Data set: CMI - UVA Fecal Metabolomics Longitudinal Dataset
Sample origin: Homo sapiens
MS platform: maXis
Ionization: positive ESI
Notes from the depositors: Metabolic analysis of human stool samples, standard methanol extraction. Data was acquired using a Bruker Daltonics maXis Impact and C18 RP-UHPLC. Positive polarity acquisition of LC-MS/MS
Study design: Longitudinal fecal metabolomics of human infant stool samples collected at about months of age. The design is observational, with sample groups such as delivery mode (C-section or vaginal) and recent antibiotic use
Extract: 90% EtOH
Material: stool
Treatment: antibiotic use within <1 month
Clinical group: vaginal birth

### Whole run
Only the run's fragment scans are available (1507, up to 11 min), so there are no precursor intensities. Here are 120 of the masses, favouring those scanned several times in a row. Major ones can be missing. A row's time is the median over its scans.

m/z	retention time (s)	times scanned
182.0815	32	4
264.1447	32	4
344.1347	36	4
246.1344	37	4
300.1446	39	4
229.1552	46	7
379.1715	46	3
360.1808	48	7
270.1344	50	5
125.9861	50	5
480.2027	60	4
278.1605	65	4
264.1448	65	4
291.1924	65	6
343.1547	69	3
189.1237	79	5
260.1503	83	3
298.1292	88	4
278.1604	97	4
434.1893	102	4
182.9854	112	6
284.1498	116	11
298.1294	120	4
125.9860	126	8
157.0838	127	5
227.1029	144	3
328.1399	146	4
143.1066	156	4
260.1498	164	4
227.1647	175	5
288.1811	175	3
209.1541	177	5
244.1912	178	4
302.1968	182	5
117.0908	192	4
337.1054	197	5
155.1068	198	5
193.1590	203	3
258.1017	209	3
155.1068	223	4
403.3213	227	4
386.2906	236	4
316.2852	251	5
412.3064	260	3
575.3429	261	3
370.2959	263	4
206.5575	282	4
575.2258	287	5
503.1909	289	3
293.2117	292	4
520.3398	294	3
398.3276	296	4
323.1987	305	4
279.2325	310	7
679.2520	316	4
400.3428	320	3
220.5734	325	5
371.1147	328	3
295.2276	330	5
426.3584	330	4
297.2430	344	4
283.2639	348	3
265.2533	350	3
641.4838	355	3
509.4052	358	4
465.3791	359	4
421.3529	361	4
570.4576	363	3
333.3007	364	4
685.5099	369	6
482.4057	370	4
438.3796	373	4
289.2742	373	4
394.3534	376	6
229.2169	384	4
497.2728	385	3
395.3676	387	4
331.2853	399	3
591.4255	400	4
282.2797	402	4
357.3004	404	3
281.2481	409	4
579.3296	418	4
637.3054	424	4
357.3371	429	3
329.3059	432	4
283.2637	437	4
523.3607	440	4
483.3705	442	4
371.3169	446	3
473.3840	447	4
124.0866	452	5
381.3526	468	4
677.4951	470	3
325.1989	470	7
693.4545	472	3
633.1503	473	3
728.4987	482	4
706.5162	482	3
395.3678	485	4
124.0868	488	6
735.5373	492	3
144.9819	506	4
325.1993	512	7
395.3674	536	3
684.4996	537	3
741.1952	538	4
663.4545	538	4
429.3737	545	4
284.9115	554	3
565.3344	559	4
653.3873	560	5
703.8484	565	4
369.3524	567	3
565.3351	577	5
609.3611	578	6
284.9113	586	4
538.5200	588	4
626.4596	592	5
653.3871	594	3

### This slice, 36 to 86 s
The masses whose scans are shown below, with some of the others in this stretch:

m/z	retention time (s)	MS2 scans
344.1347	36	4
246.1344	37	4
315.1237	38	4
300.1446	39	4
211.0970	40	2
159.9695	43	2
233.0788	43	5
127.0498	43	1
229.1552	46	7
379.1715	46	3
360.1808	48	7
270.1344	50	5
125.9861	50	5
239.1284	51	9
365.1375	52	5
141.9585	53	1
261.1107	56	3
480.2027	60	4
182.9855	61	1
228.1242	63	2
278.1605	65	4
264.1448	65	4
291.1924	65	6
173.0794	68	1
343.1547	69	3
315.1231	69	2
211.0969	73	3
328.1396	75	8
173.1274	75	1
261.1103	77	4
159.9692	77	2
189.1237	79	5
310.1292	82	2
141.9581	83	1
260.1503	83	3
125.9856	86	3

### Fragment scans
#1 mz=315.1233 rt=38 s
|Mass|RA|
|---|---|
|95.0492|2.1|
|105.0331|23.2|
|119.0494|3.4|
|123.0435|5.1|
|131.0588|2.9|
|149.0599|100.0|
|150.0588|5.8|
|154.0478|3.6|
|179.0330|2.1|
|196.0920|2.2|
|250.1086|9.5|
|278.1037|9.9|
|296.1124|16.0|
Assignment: Assigned product ions: 149.0599 C9H9O2+, 123.0435 C7H7O2+, 105.0331 C7H5O+. [M+H]+ of C18H18O5; best candidate, uncertain: Diethylene glycol dibenzoate, O=C(OCCOCCOC(=O)c1ccccc1)c1ccccc1.
Possible structures for C18H18O5 [M+H]+ (probability):
- Diethylene glycol dibenzoate, O=C(OCCOCCOC(=O)c1ccccc1)c1ccccc1, p=0.59
- 2,2'-[Oxybis(2,1-ethanediyloxy)]dibenzaldehyde, O=Cc1ccccc1OCCOCCOc1ccccc1C=O, p=0.07
- other, p=0.34

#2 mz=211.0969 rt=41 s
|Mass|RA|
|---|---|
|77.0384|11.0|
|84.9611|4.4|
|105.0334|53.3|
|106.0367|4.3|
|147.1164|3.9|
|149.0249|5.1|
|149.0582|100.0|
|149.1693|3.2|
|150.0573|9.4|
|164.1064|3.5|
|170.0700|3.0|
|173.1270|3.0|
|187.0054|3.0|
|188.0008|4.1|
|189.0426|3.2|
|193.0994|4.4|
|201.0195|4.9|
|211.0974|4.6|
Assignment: Composition C11H15O4+; not identified further. A better scan would help confirm this. Some main peaks are unassigned, so the spectrum may be mixed.

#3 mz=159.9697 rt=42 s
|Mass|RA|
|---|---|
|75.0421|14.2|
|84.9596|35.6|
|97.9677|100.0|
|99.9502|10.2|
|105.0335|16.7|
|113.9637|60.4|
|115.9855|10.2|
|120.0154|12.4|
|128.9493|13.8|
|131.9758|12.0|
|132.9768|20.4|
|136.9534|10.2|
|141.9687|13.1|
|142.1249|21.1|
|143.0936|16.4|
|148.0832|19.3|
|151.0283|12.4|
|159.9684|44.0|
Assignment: Neutral losses: CH2O2 to 113.9637. Ion formula probably C4H2NO4S+. A better scan would help confirm this.

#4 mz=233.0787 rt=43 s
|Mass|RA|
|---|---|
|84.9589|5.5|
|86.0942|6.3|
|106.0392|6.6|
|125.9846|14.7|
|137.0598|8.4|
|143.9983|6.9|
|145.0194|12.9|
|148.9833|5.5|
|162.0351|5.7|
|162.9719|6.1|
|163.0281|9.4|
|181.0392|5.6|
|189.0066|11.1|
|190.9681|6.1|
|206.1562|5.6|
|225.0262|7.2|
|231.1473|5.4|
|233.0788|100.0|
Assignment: Composition C11H14NaO4+; not identified further. This ion alone may not settle the call.

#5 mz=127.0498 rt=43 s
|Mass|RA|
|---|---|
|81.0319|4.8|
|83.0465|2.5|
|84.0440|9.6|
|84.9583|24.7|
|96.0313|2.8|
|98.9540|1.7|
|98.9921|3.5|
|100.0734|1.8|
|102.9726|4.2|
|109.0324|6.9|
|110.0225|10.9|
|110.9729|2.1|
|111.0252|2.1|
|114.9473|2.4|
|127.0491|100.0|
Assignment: Neutral losses: NH3 to 110.0225, HNCO to 84.0440. Ion formula probably C5H7N2O2+. A better scan would help confirm this.

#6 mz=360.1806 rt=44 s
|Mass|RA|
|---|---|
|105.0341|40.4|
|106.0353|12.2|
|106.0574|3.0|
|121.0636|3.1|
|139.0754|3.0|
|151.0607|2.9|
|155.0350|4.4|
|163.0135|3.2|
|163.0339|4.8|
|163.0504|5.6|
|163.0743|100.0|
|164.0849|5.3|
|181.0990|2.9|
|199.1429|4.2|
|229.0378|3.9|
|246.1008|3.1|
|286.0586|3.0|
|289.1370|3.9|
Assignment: Composition C20H26NO5+; not identified further.

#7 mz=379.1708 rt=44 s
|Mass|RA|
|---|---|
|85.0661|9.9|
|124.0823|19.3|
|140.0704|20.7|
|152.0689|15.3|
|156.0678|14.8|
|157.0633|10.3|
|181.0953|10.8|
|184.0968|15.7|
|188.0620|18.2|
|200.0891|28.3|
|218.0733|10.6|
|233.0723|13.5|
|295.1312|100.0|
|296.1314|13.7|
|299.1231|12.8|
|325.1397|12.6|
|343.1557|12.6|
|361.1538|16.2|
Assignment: Neutral losses: 3 H2O to 325.1397. Fragments with one fitting formula: 140.0704 C7H10NO2+.

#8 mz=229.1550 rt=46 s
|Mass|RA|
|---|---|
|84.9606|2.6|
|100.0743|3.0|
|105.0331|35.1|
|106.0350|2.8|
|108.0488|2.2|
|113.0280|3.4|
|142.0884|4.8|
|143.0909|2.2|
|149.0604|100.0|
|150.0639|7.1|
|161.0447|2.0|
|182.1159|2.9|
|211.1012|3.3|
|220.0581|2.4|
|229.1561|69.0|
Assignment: Ion formula probably C11H21N2O3+. This ion alone may not settle the call.

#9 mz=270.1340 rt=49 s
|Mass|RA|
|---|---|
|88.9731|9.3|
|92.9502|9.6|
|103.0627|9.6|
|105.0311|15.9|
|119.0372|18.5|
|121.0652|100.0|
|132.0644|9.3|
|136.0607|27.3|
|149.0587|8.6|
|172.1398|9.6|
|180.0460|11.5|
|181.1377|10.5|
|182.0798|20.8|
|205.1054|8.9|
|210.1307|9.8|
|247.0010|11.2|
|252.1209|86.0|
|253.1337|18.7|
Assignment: Peaks explained: 136.0607 C4H10NO4+, 121.0652 C8H9O+. Ion formula probably C13H20NO5+.

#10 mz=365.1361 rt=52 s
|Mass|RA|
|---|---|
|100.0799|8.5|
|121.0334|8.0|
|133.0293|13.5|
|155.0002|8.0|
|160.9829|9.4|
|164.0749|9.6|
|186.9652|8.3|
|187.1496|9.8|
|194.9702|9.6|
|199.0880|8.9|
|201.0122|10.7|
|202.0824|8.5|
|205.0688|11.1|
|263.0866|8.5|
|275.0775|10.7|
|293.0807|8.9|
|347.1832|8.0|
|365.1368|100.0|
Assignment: Ion formula probably C20H22NaO5+. A better scan would help confirm this.

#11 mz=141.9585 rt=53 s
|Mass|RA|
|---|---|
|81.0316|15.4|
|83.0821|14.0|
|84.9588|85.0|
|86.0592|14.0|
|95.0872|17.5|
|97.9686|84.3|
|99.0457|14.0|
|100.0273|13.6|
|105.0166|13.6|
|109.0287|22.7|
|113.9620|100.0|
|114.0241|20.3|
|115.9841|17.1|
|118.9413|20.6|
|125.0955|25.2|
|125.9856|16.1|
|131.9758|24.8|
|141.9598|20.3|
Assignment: Neutral losses: CO2 to 97.9686.

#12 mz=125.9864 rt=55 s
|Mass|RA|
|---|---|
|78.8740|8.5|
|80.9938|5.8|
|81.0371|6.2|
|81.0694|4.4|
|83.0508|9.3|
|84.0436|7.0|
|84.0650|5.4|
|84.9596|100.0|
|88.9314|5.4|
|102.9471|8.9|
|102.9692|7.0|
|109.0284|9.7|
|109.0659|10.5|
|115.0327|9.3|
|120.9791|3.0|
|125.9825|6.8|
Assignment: Likely inorganic or metal-containing ion.

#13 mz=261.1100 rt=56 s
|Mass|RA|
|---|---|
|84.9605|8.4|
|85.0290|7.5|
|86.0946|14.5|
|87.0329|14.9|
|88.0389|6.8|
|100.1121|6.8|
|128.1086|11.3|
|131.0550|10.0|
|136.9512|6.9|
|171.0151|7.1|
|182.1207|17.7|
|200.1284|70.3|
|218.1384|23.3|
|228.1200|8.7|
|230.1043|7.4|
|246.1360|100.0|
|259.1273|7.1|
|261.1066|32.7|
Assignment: Fragments with one fitting formula: 100.1121 C6H14N+, 85.0290 C4H5O2+.

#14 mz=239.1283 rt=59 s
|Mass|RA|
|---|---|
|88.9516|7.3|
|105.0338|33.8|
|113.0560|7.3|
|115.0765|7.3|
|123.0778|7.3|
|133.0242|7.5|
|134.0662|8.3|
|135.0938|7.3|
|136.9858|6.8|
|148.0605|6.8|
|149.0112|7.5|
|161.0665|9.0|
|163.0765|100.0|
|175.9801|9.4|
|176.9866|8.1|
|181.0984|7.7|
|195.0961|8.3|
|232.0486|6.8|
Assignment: Ion formula probably C13H19O4+. A better scan would help confirm this.

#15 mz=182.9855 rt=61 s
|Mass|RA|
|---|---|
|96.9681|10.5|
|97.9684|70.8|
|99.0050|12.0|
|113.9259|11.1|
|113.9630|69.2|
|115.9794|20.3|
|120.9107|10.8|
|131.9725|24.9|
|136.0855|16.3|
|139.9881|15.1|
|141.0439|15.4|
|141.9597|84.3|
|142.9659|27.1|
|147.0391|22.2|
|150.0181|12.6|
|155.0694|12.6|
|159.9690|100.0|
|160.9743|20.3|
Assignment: Likely inorganic or metal-containing ion.

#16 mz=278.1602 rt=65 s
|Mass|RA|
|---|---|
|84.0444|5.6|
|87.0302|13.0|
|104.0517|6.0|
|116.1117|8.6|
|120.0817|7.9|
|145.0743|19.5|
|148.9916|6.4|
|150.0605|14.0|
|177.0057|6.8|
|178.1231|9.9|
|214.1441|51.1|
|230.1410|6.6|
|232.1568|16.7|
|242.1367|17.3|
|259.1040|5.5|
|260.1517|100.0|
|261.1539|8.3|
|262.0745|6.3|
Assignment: Neutral losses: CH2O2 + H2O to 214.1441. Assigned product ions: 214.1441 C11H20NO3+, 178.1231 C11H16NO+. Ion formula probably C12H24NO6+.

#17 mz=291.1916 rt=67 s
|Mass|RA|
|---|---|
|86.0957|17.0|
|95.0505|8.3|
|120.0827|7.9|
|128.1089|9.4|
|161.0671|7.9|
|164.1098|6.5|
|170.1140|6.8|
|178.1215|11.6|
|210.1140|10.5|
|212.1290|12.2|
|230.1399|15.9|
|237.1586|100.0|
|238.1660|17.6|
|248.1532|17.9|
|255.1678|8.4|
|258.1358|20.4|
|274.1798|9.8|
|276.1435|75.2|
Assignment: Neutral losses: 3 H2O to 237.1586. Composition C13H27N2O5+; not identified further. A better scan would help confirm this.

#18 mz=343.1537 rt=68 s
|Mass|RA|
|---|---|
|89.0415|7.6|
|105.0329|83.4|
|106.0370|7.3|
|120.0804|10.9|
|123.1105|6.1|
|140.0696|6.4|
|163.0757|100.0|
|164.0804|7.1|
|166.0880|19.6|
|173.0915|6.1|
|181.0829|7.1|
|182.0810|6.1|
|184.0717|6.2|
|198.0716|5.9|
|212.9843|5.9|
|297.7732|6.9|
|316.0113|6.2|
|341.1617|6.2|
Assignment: Fragments with one fitting formula: 173.0915 C7H13N2O3+, 120.0804 C8H10N+. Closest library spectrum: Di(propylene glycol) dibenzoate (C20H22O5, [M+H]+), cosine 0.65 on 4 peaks; too weak to name it.

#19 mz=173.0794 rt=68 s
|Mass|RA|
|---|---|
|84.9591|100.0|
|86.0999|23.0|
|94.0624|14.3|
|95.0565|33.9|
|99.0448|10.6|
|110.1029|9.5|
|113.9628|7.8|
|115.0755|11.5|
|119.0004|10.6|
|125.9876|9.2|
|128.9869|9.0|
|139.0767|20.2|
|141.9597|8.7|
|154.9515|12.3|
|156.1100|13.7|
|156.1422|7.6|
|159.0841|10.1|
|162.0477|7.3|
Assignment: Fragments with one fitting formula: 115.0755 C6H11O2+.

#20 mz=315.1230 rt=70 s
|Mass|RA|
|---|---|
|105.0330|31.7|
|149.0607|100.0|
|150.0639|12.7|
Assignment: Ion formula probably C18H19O5+. This ion alone may not settle the call.

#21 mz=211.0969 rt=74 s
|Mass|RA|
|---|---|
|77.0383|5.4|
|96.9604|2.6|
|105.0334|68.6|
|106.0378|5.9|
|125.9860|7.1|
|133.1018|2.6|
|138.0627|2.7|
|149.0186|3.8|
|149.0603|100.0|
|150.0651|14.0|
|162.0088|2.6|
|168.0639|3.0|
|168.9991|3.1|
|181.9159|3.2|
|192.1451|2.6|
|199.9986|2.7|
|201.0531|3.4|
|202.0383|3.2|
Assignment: [M+H]+ of C11H14O4, probably 2-(2-Hydroxyethoxy)ethyl benzoate, O=C(OCCOCCO)c1ccccc1. A better scan would help confirm this.
Possible structures for C11H14O4 [M+H]+ (probability):
- 2-(2-Hydroxyethoxy)ethyl benzoate, O=C(OCCOCCO)c1ccccc1, p=0.77
- other, p=0.23

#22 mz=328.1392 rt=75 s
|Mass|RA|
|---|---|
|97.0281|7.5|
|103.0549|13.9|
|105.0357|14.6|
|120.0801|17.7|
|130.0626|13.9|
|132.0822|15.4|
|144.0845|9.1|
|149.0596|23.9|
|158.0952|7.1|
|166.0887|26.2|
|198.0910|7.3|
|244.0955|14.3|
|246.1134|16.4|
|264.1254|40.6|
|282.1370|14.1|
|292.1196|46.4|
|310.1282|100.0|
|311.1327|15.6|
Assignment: Neutral losses: H2O to 310.1282. Assigned ions: 310.1282 C15H20NO6+, 149.0596 C9H9O2+, 120.0801 C8H10N+. C15H22NO7+; most likely C15H21NO7 as [M+H]+. No structure assigned.

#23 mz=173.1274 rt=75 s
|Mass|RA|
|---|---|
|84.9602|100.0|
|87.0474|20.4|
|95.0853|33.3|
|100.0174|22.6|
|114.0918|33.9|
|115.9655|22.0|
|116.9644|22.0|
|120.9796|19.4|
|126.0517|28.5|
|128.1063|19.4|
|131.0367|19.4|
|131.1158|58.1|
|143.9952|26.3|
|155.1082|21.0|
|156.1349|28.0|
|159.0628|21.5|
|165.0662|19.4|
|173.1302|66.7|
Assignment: Neutral losses: C2H2O to 131.1158, CH3NO to 128.1063. Fragments with one fitting formula: 114.0918 C6H12NO+, 95.0853 C7H11+.

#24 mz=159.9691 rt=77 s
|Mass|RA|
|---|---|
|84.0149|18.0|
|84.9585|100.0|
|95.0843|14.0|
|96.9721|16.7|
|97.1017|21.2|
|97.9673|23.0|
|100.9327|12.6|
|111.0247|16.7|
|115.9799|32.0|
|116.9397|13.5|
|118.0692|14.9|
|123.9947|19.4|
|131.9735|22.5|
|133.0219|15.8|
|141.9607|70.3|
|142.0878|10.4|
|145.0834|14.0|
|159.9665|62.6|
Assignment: Likely inorganic or metal-containing ion. A better scan would help confirm this.

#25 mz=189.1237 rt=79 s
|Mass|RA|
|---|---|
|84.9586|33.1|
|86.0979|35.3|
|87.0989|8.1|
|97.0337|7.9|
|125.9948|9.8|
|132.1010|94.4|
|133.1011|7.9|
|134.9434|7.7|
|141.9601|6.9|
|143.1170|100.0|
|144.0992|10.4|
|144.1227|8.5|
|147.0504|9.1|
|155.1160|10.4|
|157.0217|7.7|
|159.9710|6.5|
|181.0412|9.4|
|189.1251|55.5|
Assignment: Neutral losses: CH2O2 to 143.1170.

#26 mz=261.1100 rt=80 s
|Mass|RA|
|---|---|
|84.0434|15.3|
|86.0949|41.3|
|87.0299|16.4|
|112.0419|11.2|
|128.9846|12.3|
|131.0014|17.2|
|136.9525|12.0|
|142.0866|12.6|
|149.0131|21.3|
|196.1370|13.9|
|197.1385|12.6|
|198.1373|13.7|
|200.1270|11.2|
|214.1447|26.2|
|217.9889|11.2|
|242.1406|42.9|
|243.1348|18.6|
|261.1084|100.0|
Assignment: Fragments with one fitting formula: 142.0866 C7H12NO2+.

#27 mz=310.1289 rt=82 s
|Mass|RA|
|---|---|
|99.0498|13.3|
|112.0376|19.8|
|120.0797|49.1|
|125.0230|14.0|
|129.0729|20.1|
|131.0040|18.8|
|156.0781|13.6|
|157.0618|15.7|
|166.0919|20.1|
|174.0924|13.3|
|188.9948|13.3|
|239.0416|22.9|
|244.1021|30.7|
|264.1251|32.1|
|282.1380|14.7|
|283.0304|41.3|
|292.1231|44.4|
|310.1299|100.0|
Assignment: Ion formula probably C15H20NO6+.

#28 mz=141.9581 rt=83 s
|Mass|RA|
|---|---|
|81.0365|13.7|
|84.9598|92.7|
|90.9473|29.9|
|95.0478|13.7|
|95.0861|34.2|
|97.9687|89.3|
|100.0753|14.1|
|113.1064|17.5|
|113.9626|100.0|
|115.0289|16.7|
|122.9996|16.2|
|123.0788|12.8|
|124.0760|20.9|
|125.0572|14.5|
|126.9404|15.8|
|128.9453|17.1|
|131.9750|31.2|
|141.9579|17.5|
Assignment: Neutral losses: CO to 113.9626, CO2 to 97.9687.

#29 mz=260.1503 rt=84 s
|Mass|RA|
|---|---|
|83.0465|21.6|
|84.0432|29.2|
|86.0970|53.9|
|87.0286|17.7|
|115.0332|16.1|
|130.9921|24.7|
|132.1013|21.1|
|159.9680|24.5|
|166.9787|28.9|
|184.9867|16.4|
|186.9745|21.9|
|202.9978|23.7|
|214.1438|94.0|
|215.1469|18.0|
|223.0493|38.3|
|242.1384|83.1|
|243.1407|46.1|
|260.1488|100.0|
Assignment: Neutral losses: H2O to 242.1384, CH2O2 to 214.1438. Fragment formulas: 242.1384 C12H20NO4+, 214.1438 C11H20NO3+. Ion formula probably C12H22NO5+.

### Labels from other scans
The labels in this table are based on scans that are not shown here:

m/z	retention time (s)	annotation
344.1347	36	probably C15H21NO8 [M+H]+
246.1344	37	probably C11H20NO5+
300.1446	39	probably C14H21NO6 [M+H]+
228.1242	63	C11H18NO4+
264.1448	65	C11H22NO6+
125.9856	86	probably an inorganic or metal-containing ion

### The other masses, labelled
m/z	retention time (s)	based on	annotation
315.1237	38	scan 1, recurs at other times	tentatively Diethylene glycol dibenzoate, C18H18O5 [M+H]+, usually a lab contaminant (perhaps background, or a peak's tail)
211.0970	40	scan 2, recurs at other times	probably C11H15O4+ (the spectrum may be mixed) (perhaps background, or a peak's tail)
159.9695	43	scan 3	tentatively C4H2NO4S+
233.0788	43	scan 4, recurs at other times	probably C11H14NaO4+ (perhaps background, or a peak's tail)
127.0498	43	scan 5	tentatively C5H7N2O2+
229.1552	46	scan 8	tentatively C11H21N2O3+
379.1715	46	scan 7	unknown
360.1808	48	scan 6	probably C20H26NO5+
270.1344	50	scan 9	tentatively C13H20NO5+
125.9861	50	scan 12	probably an inorganic or metal-containing ion
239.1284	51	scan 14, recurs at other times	tentatively C13H19O4+ (perhaps background, or a peak's tail)
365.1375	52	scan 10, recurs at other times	tentatively C20H22NaO5+ (perhaps background, or a peak's tail)
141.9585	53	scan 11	unknown
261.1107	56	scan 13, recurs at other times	unknown (perhaps background, or a peak's tail)
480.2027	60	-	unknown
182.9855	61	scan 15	probably an inorganic or metal-containing ion
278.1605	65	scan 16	tentatively C12H24NO6+
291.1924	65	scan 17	probably C13H27N2O5+
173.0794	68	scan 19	unknown
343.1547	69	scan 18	unknown
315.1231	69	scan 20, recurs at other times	tentatively C18H19O5+ (perhaps background, or a peak's tail)
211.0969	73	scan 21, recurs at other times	likely 2-(2-Hydroxyethoxy)ethyl benzoate, C11H14O4 [M+H]+, usually a lab contaminant (perhaps background, or a peak's tail)
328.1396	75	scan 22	probably C15H21NO7 [M+H]+
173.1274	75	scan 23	unknown
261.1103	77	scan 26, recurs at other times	unknown (perhaps background, or a peak's tail)
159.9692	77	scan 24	probably an inorganic or metal-containing ion
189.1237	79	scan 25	unknown
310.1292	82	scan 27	tentatively C15H20NO6+
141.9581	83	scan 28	unknown
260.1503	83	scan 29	tentatively C12H22NO5+